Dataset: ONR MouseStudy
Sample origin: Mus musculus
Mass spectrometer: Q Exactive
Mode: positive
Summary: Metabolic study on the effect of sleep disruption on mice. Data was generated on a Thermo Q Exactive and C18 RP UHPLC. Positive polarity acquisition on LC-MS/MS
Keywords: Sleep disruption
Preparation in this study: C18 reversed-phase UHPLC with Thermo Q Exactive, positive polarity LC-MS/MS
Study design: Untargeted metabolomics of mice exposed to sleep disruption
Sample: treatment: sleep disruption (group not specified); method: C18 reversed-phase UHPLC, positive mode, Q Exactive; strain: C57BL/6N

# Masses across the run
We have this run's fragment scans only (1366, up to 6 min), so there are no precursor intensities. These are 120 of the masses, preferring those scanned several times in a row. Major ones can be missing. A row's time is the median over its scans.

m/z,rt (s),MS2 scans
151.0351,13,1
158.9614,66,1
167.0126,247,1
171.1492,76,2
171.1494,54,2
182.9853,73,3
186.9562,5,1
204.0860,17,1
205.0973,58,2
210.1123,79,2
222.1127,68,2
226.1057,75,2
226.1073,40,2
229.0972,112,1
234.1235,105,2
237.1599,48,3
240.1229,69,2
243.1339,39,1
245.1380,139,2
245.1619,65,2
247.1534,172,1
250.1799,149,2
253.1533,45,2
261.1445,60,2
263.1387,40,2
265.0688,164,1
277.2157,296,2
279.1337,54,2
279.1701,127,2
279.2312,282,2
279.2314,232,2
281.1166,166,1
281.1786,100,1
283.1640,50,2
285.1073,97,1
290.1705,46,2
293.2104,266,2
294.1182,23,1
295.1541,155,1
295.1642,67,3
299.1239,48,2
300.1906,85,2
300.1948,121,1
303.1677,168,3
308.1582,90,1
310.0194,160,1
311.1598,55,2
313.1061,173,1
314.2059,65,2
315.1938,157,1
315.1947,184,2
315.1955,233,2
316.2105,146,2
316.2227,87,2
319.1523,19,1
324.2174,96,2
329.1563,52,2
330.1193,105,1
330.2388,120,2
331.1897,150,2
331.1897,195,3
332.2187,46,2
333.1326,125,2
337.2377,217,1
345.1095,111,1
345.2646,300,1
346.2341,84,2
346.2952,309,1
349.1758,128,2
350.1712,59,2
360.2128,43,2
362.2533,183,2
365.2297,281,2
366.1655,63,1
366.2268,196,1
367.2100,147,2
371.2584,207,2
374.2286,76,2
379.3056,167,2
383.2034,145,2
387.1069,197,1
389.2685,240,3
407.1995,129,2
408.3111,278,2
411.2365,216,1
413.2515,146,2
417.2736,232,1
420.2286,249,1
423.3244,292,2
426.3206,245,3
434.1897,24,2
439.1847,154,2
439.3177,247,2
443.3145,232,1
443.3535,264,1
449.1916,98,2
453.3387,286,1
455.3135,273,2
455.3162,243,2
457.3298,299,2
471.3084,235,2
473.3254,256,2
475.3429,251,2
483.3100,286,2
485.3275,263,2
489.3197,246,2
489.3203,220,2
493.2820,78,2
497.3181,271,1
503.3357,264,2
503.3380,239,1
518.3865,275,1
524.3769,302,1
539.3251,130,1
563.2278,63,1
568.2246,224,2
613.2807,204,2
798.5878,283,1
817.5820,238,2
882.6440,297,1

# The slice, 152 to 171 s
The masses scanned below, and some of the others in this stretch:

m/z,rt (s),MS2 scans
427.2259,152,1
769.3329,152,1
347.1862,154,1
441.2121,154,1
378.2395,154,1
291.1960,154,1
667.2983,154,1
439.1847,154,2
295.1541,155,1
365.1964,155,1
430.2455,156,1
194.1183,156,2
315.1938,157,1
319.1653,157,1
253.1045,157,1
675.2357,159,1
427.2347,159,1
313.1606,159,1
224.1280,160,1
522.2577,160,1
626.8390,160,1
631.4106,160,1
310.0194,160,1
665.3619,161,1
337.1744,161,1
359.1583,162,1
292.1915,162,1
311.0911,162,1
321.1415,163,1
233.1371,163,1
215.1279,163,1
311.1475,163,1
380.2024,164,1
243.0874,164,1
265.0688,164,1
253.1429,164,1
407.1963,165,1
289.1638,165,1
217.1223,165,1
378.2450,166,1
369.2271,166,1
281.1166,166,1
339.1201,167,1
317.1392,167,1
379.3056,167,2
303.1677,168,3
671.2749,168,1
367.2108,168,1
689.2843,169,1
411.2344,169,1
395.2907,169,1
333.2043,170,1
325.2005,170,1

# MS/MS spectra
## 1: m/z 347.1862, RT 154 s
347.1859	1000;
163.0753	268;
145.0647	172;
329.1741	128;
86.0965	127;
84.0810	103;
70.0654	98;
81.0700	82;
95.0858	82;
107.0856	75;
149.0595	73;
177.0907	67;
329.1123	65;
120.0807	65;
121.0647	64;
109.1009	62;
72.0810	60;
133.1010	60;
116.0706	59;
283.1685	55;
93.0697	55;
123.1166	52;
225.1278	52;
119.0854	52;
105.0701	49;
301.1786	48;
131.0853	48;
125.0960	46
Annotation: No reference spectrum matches. No confident formula. Low-mass fragments fit 133.1010 C10H13+, 131.0853 C10H11+, 123.1166 C9H15+, 120.0807 C8H10N+, 119.0854 C9H11+, 116.0706 C5H10NO2+, 109.1009 C8H13+, 107.0856 C8H11+, 105.0701 C8H9+, 95.0858 C7H11+, 93.0697 C7H9+, 86.0965 C5H12N+, 84.0810 C5H10N+, 81.0700 C6H9+, 72.0810 C4H10N+, 70.0654 C4H8N+. Possible markers: 120.0807 (phenylalanine immonium), 86.0965 (leucine or isoleucine immonium), 84.0810 (lysine or pipecolate immonium).

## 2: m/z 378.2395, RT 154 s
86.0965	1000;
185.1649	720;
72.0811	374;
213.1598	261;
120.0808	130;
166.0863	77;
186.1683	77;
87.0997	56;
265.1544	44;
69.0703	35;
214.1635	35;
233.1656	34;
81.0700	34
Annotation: Ion C20H32N3O4+, likely [M+H]+ of C20H31N3O4; structure open.
Possible structures for C20H31N3O4 [M+H]+ (probability):
- Ile-Val-Phe, CCC(C)C(N)C(=O)NC(C(=O)NC(Cc1ccccc1)C(=O)O)C(C)C 44%
- Leu-Val-Phe, CC(C)CC(N)C(=O)NC(C(=O)NC(Cc1ccccc1)C(=O)O)C(C)C 4%
- Val-Ile-Phe, CCC(C)C(NC(=O)C(N)C(C)C)C(=O)NC(Cc1ccccc1)C(=O)O 3%
- not listed 49%
Assigned peaks:
- 265.1544 C14H21N2O3+
- 213.1598 C11H21N2O2+
- 185.1649 C10H21N2O+
- 166.0863 C9H12NO2+
- 120.0808 C8H10N+
- 86.0965 C5H12N+
- 72.0811 C4H10N+

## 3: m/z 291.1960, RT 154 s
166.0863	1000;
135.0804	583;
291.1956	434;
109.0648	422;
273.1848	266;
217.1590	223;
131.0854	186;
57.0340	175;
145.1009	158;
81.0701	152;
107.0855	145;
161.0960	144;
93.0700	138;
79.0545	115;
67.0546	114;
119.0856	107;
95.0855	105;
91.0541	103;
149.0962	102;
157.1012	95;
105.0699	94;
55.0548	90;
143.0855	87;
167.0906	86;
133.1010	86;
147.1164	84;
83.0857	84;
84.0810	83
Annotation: Ion formula C18H27O3+; adduct and structure open.
Assigned peaks:
- 291.1956 C18H27O3+ precursor
- 273.1848 C18H25O2+ (loss of H2O)
- 217.1590 C15H21O+ (loss of C3H6O2)
- 161.0960 C11H13O+
- 157.1012 C12H13+
- 149.0962 C10H13O+
- 147.1164 C11H15+
- 145.1009 C11H13+
- 143.0855 C11H11+
- 135.0804 C9H11O+
- 133.1010 C10H13+
- 131.0854 C10H11+
- 119.0856 C9H11+
- 109.0648 C7H9O+
- 107.0855 C8H11+
- 105.0699 C8H9+
- 95.0855 C7H11+
- 93.0700 C7H9+
- 91.0541 C7H7+
- 83.0857 C6H11+
- 81.0701 C6H9+
- 79.0545 C6H7+
- 67.0546 C5H7+
- 57.0340 C3H5O+
- 55.0548 C4H7+

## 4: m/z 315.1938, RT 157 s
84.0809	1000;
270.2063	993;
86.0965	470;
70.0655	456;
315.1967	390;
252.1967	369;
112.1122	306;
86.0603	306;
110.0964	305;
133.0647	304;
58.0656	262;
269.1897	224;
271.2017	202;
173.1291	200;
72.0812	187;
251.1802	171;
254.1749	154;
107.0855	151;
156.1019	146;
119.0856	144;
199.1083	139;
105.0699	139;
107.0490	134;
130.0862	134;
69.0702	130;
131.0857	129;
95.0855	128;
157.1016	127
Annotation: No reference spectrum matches. No confident formula. Neutral losses: CH2O2 to 269.1897. Low-mass fragments fit 131.0857 C10H11+, 119.0856 C9H11+, 112.1122 C7H14N+, 110.0964 C7H12N+, 107.0855 C8H11+, 105.0699 C8H9+, 95.0855 C7H11+, 86.0965 C5H12N+, 86.0603 C4H8NO+, 84.0809 C5H10N+, 72.0812 C4H10N+, 70.0655 C4H8N+, 69.0702 C5H9+, 58.0656 C3H8N+. Possible markers: 86.0965 (leucine or isoleucine immonium), 84.0809 (lysine or pipecolate immonium), 70.0655 (proline immonium).

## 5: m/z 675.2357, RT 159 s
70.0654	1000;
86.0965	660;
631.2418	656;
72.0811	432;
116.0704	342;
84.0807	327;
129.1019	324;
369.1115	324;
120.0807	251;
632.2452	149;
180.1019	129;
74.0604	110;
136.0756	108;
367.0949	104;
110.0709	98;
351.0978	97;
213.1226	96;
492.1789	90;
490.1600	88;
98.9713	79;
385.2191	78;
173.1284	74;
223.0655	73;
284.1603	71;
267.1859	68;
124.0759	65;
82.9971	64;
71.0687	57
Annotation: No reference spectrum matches. Formula candidates: C27H39N4O16+ 0.11. Low-mass fragments fit 124.0759 C7H10NO+, 120.0807 C8H10N+, 116.0704 C5H10NO2+, 110.0709 C5H8N3+, 86.0965 C5H12N+, 84.0807 C5H10N+, 74.0604 C3H8NO+, 72.0811 C4H10N+, 70.0654 C4H8N+. Possible markers: 120.0807 (phenylalanine immonium), 86.0965 (leucine or isoleucine immonium), 84.0807 (lysine or pipecolate immonium).

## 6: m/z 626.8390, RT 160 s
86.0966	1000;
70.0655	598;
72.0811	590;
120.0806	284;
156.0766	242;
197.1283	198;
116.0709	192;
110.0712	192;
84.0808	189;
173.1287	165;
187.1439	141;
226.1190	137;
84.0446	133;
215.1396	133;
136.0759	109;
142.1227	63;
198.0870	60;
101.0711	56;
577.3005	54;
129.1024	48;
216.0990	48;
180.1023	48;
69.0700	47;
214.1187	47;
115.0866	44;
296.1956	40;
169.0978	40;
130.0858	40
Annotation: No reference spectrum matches. No confident formula. Low-mass fragments fit 120.0806 C8H10N+, 116.0709 C5H10NO2+, 101.0711 C4H9N2O+, 86.0966 C5H12N+, 84.0808 C5H10N+, 84.0446 C4H6NO+, 72.0811 C4H10N+, 70.0655 C4H8N+. Possible markers: 120.0806 (phenylalanine immonium), 86.0966 (leucine or isoleucine immonium), 84.0808 (lysine or pipecolate immonium).

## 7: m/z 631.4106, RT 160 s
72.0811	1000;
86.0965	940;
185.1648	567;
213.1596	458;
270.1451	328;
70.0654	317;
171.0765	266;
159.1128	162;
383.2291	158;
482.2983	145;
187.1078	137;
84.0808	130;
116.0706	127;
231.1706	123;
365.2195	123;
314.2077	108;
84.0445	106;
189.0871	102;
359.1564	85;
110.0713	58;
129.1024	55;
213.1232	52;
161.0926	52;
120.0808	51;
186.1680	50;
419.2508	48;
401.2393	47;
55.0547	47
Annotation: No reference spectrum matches. No confident formula. Low-mass fragments fit 120.0808 C8H10N+, 116.0706 C5H10NO2+, 86.0965 C5H12N+, 84.0808 C5H10N+, 84.0445 C4H6NO+, 72.0811 C4H10N+, 70.0654 C4H8N+. Possible markers: 86.0965 (leucine or isoleucine immonium), 70.0654 (proline immonium).

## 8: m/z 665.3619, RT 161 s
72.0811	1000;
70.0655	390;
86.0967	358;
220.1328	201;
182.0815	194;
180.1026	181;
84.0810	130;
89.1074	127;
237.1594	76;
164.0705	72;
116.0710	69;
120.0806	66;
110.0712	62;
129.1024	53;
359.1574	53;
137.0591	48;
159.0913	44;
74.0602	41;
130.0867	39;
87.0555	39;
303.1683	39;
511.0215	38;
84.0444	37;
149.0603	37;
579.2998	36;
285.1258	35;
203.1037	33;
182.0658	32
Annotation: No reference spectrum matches. No confident formula. Low-mass fragments fit 129.1024 C6H13N2O+, 120.0806 C8H10N+, 116.0710 C5H10NO2+, 89.1074 C4H13N2+, 86.0967 C5H12N+, 84.0810 C5H10N+, 72.0811 C4H10N+, 70.0655 C4H8N+. Possible markers: 86.0967 (leucine or isoleucine immonium), 70.0655 (proline immonium).

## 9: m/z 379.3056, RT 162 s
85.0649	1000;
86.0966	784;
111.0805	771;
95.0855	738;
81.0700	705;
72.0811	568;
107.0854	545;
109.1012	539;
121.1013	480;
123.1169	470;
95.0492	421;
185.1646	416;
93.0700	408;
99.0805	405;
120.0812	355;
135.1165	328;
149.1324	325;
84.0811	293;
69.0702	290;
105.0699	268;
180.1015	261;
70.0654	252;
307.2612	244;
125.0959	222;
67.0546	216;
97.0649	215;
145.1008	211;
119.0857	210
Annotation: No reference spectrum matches. Formula candidates: C21H39N4O2+ 0.19. Low-mass fragments fit 149.1324 C11H17+, 145.1008 C11H13+, 135.1165 C10H15+, 123.1169 C9H15+, 120.0812 C8H10N+, 119.0857 C9H11+, 109.1012 C8H13+, 107.0854 C8H11+, 105.0699 C8H9+, 95.0855 C7H11+, 93.0700 C7H9+, 86.0966 C5H12N+, 84.0811 C5H10N+, 81.0700 C6H9+, 72.0811 C4H10N+, 70.0654 C4H8N+, 69.0702 C5H9+, 67.0546 C5H7+. Possible markers: 120.0812 (phenylalanine immonium), 86.0966 (leucine or isoleucine immonium), 84.0811 (lysine or pipecolate immonium).

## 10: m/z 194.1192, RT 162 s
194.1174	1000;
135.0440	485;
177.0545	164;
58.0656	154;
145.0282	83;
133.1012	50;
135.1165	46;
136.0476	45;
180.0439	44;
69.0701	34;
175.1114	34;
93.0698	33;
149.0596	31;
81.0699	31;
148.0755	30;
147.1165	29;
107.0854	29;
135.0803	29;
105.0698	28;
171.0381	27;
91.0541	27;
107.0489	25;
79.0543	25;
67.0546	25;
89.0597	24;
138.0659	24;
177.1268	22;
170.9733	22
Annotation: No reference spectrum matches. No confident formula. Low-mass fragments fit 147.1165 C11H15+, 135.1165 C10H15+, 133.1012 C10H13+, 107.0854 C8H11+, 105.0698 C8H9+, 93.0698 C7H9+, 91.0541 C7H7+, 89.0597 C4H9O2+, 81.0699 C6H9+, 79.0543 C6H7+, 69.0701 C5H9+, 67.0546 C5H7+, 58.0656 C3H8N+.

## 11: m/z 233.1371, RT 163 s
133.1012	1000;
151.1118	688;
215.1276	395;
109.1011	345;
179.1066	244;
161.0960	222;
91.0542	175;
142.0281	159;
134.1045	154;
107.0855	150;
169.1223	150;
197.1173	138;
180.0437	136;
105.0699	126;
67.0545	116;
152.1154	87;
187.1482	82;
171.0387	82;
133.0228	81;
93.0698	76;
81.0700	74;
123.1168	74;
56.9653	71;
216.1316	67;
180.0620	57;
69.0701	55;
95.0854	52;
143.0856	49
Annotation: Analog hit: Hydroxysebacic acid | O=C(O)CCCCCCC(O)CC(=O)O | [M+H]+ | delta +14.0157 | +CH2. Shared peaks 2, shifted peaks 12. Likely C11H20O5, observed as [M+H]+. The link is tentative.
Assigned peaks:
- 215.1276 C11H19O4+ (loss of H2O)
- 197.1173 C11H17O3+ (loss of 2 H2O)
- 179.1066 C11H15O2+ (loss of 3 H2O)
- 169.1223 C10H17O2+ (loss of CH2O2 + H2O)
- 161.0960 C11H13O+
- 151.1118 C10H15O+
- 133.1012 C10H13+
- 123.1168 C9H15+
- 109.1011 C8H13+
- 107.0855 C8H11+
- 105.0699 C8H9+
- 95.0854 C7H11+
- 93.0698 C7H9+
- 91.0542 C7H7+
- 81.0700 C6H9+
- 67.0545 C5H7+

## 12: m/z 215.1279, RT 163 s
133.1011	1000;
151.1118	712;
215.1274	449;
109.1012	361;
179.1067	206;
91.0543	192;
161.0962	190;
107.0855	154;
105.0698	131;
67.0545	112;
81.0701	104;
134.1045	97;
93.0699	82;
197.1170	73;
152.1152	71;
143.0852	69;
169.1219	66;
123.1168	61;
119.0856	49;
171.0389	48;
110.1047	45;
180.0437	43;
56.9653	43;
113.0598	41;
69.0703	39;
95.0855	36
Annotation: Appears at about the same time as scan 11, and together they fit one molecule, C11H20O5, as [M+H]+ there and [M+H-H2O]+ here. The ion is then C11H19O4+.
Assigned peaks:
- 215.1274 C11H19O4+ precursor
- 197.1170 C11H17O3+ (loss of H2O)
- 179.1067 C11H15O2+ (loss of 2 H2O)
- 169.1219 C10H17O2+ (loss of CH2O2)
- 161.0962 C11H13O+ (loss of 3 H2O)
- 151.1118 C10H15O+ (loss of CH2O2 + H2O)
- 143.0852 C11H11+
- 133.1011 C10H13+
- 123.1168 C9H15+ (loss of C2H4O4)
- 119.0856 C9H11+
- 113.0598 C6H9O2+
- 109.1012 C8H13+
- 107.0855 C8H11+
- 105.0698 C8H9+
- 93.0699 C7H9+
- 91.0543 C7H7+
- 81.0701 C6H9+
- 67.0545 C5H7+

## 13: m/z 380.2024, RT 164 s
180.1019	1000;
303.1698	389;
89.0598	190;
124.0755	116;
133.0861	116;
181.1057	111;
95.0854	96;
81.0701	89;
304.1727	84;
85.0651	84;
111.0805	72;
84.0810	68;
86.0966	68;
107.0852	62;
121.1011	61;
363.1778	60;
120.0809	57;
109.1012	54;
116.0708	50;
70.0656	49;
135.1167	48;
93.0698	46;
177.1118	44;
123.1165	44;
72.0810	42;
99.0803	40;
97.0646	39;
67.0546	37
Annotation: Tentative composition C18H31NNaO6+. This ion alone may not settle the call.
Assigned peaks:
- 363.1778 C18H28NaO6+ (loss of NH3)
- 180.1019 C10H14NO2+
- 177.1118 C8H17O4+
- 135.1167 C10H15+
- 133.0861 C6H13O3+
- 124.0755 C7H10NO+
- 123.1165 C9H15+
- 120.0809 C8H10N+
- 116.0708 C5H10NO2+
- 111.0805 C7H11O+
- 109.1012 C8H13+
- 107.0852 C8H11+
- 95.0854 C7H11+
- 93.0698 C7H9+
- 89.0598 C4H9O2+
- 86.0966 C5H12N+
- 85.0651 C5H9O+
- 84.0810 C5H10N+
- 81.0701 C6H9+
- 72.0810 C4H10N+
- 70.0656 C4H8N+

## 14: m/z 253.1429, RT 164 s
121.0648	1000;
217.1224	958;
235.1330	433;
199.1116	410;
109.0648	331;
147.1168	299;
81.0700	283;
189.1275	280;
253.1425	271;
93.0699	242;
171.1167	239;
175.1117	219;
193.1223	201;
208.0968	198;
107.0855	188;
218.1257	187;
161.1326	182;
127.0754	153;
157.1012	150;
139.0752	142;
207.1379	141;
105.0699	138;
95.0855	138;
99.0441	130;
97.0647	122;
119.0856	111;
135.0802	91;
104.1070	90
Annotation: Ion formula C14H21O4+; adduct and structure open.
Assigned peaks:
- 253.1425 C14H21O4+ precursor
- 235.1330 C14H19O3+ (loss of H2O)
- 217.1224 C14H17O2+ (loss of 2 H2O)
- 207.1379 C13H19O2+ (loss of CH2O2)
- 199.1116 C14H15O+ (loss of 3 H2O)
- 193.1223 C12H17O2+ (loss of C2H4O2)
- 189.1275 C13H17O+ (loss of CH2O2 + H2O)
- 175.1117 C12H15O+ (loss of C2H6O3)
- 171.1167 C13H15+
- 161.1326 C12H17+ (loss of C2H4O4)
- 157.1012 C12H13+
- 147.1168 C11H15+
- 139.0752 C8H11O2+
- 135.0802 C9H11O+
- 127.0754 C7H11O2+
- 121.0648 C8H9O+
- 119.0856 C9H11+
- 109.0648 C7H9O+
- 107.0855 C8H11+
- 105.0699 C8H9+
- 99.0441 C5H7O2+
- 97.0647 C6H9O+
- 95.0855 C7H11+
- 93.0699 C7H9+
- 81.0700 C6H9+

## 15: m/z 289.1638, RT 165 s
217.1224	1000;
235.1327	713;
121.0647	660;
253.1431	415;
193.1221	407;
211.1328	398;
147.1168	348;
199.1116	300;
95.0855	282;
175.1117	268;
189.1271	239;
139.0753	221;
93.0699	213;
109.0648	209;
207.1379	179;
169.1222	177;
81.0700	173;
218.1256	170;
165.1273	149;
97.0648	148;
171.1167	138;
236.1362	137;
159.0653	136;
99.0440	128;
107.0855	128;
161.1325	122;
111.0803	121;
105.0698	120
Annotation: Ion C14H25O6+, likely [M+H]+ of C14H24O6; structure open.
Possible structures for C14H24O6 [M+H]+ (probability):
- 3,10-dihydroxy-4,9-dimethyldodec-6-enedioic acid, CC(CC=CCC(C)C(O)CC(=O)O)C(O)CC(=O)O 30%
- not listed 70%
Assigned peaks:
- 253.1431 C14H21O4+ (loss of 2 H2O)
- 235.1327 C14H19O3+ (loss of 3 H2O)
- 217.1224 C14H17O2+
- 211.1328 C12H19O3+ (loss of C2H6O3)
- 207.1379 C13H19O2+
- 199.1116 C14H15O+
- 193.1221 C12H17O2+
- 189.1271 C13H17O+
- 175.1117 C12H15O+
- 171.1167 C13H15+
- 169.1222 C10H17O2+
- 165.1273 C11H17O+
- 161.1325 C12H17+
- 159.0653 C7H11O4+
- 147.1168 C11H15+
- 139.0753 C8H11O2+
- 121.0647 C8H9O+
- 111.0803 C7H11O+
- 109.0648 C7H9O+
- 107.0855 C8H11+
- 105.0698 C8H9+
- 99.0440 C5H7O2+
- 97.0648 C6H9O+
- 95.0855 C7H11+
- 93.0699 C7H9+
- 81.0700 C6H9+

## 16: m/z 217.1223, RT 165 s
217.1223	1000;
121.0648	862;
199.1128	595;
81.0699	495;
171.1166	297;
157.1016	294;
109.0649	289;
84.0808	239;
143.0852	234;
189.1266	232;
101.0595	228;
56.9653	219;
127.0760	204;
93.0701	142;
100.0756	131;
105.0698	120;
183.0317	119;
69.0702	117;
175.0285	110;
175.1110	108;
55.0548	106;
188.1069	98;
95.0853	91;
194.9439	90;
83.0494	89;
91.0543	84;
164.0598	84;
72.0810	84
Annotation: The ion is best explained as C14H17O2+.
Assigned peaks:
- 217.1223 C14H17O2+ precursor
- 199.1128 C14H15O+ (loss of H2O)
- 189.1266 C13H17O+ (loss of CO)
- 175.1110 C12H15O+ (loss of C2H2O)
- 171.1166 C13H15+ (loss of CH2O2)
- 157.1016 C12H13+ (loss of C2H4O2)
- 143.0852 C11H11+ (loss of C3H6O2)
- 127.0760 C7H11O2+ (loss of C7H6)
- 121.0648 C8H9O+ (loss of C6H8O)
- 109.0649 C7H9O+
- 105.0698 C8H9+
- 101.0595 C5H9O2+
- 95.0853 C7H11+
- 93.0701 C7H9+
- 91.0543 C7H7+
- 83.0494 C5H7O+
- 81.0699 C6H9+
- 69.0702 C5H9+
- 55.0548 C4H7+

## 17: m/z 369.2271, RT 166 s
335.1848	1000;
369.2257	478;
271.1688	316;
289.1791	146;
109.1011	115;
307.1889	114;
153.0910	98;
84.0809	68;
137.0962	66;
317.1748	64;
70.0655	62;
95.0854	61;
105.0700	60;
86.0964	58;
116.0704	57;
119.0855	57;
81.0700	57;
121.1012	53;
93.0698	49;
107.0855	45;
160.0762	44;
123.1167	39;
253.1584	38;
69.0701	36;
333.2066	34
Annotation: Tentative composition C20H33O6+. This ion alone may not settle the call.
Assigned peaks:
- 369.2257 C20H33O6+ precursor
- 335.1848 C19H27O5+
- 317.1748 C19H25O4+
- 307.1889 C18H27O4+ (loss of C2H6O2)
- 289.1791 C18H25O3+
- 271.1688 C18H23O2+
- 153.0910 C9H13O2+
- 137.0962 C9H13O+
- 119.0855 C9H11+
- 109.1011 C8H13+
- 107.0855 C8H11+
- 105.0700 C8H9+
- 95.0854 C7H11+
- 93.0698 C7H9+
- 81.0700 C6H9+

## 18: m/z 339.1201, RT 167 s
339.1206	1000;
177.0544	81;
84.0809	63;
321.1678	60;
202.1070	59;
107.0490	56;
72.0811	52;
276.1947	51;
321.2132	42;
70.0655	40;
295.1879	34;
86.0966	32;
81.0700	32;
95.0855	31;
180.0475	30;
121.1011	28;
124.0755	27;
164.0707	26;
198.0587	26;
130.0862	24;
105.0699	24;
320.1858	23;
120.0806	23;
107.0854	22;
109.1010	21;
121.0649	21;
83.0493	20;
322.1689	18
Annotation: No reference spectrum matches. No confident formula. Low-mass fragments fit 120.0806 C8H10N+, 109.1010 C8H13+, 107.0854 C8H11+, 105.0699 C8H9+, 95.0855 C7H11+, 86.0966 C5H12N+, 84.0809 C5H10N+, 81.0700 C6H9+, 72.0811 C4H10N+, 70.0655 C4H8N+. Possible markers: 120.0806 (phenylalanine immonium), 86.0966 (leucine or isoleucine immonium), 84.0809 (lysine or pipecolate immonium).

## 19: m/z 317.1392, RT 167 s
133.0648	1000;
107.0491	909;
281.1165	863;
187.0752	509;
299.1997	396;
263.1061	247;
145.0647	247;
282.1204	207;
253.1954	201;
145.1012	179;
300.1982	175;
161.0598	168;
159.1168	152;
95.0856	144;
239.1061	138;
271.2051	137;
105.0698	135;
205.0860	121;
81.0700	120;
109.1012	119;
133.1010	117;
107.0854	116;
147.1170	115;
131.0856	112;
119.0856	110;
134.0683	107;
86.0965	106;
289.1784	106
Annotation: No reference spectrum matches. No confident formula. Low-mass fragments fit 159.1168 C12H15+, 147.1170 C11H15+, 145.1012 C11H13+, 133.1010 C10H13+, 131.0856 C10H11+, 119.0856 C9H11+, 109.1012 C8H13+, 107.0854 C8H11+, 105.0698 C8H9+, 95.0856 C7H11+, 86.0965 C5H12N+, 81.0700 C6H9+.

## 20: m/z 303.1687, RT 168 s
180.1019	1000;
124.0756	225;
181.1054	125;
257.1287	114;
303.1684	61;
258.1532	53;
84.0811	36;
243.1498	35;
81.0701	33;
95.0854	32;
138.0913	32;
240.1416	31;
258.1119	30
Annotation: Tentative composition C17H23N2O3+.
Assigned peaks:
- 303.1684 C17H23N2O3+ precursor
- 257.1287 C15H17N2O2+ (loss of C2H6O)
- 180.1019 C10H14NO2+
- 124.0756 C7H10NO+

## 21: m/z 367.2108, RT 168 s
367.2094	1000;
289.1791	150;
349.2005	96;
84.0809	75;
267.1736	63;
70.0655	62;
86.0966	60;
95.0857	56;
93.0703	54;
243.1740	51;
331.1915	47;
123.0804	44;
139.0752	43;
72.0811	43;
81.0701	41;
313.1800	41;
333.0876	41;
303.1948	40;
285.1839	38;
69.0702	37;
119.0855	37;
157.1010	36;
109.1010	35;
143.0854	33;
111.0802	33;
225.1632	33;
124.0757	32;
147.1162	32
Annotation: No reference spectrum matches. Formula candidates: C21H27N4O2+ 0.37. Neutral losses: H2O to 349.2005, 2 H2O to 331.1915, 3 H2O to 313.1800, CH2O2 + H2O to 303.1948. Low-mass fragments fit 157.1010 C12H13+, 147.1162 C11H15+, 143.0854 C11H11+, 119.0855 C9H11+, 109.1010 C8H13+, 95.0857 C7H11+, 93.0703 C7H9+, 86.0966 C5H12N+, 84.0809 C5H10N+, 81.0701 C6H9+, 72.0811 C4H10N+, 70.0655 C4H8N+, 69.0702 C5H9+. Possible markers: 86.0966 (leucine or isoleucine immonium), 84.0809 (lysine or pipecolate immonium), 70.0655 (proline immonium).

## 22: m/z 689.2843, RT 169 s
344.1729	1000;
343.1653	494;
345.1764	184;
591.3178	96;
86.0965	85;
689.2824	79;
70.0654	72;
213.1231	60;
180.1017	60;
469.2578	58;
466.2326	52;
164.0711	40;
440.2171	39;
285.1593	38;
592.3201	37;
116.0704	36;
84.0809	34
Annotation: Precursor ion composition C31H50N2O11PS+; no structure assigned.
Assigned peaks:
- 689.2824 C31H50N2O11PS+ precursor
- 591.3178 C31H48N2O7P+ (loss of H2O4S)
- 344.1729 C13H30NO7S+
- 213.1231 C10H17N2O3+
- 180.1017 C10H14NO2+
- 164.0711 C9H10NO2+
- 86.0965 C5H12N+
- 70.0654 C4H8N+

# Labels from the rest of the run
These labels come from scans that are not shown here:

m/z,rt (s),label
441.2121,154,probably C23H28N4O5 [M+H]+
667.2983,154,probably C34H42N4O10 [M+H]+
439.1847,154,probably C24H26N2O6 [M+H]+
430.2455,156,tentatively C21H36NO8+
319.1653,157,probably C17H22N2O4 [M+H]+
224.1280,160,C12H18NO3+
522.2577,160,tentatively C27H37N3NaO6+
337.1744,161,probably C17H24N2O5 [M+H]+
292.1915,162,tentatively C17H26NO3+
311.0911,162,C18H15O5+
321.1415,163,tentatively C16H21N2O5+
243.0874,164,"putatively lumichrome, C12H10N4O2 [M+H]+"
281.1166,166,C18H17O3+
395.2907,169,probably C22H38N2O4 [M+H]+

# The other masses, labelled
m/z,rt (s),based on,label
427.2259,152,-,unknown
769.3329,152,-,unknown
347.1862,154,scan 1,unknown
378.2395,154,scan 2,probably C20H31N3O4 [M+H]+
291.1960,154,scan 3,C18H27O3+
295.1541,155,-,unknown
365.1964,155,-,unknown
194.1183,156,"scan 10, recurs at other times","unknown (perhaps background, or a peak's tail)"
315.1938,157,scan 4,unknown
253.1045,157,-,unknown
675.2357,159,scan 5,unknown
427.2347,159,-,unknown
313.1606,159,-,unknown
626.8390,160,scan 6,unknown
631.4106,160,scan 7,unknown
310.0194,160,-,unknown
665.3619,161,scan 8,unknown
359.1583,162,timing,probably [M+Na]+ of the molecule that gives 337.1744 (C17H24N2O5)
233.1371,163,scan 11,probably C11H20O5 [M+H]+
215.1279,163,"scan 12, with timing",probably [M+H-H2O]+ of the molecule that gives 233.1371 (C11H20O5)
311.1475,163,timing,probably [M+Na]+ of the molecule that gives 289.1638 (C14H24O6)
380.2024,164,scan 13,tentatively C18H31NNaO6+
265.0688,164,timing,probably [M+Na]+ of the molecule that gives 243.0874 (putatively lumichrome)
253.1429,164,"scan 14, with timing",probably [M+H-2H2O]+ of the molecule that gives 289.1638 (C14H24O6)
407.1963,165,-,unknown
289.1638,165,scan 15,probably C14H24O6 [M+H]+
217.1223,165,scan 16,C14H17O2+
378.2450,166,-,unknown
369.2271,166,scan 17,tentatively C20H33O6+
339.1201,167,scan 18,unknown
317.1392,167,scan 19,unknown
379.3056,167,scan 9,unknown
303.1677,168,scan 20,tentatively C17H23N2O3+
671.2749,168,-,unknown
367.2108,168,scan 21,unknown
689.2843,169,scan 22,C31H50N2O11PS+
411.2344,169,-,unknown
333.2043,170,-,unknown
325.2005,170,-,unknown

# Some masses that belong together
- At 161 s, 2 masses probably come from one molecule, C17H24N2O5: 337.1744 [M+H]+ and 359.1583 [M+Na]+.
- At 163 s, 2 masses probably come from one molecule, C11H20O5: 233.1371 [M+H]+ and 215.1279 [M+H-H2O]+.
- At 164 s, 2 masses probably come from one molecule, putatively lumichrome (C12H10N4O2): 243.0874 [M+H]+ and 265.0688 [M+Na]+.
- At 165 s, 3 masses probably come from one molecule, C14H24O6: 289.1638 [M+H]+, 311.1475 [M+Na]+ and 253.1429 [M+H-2H2O]+.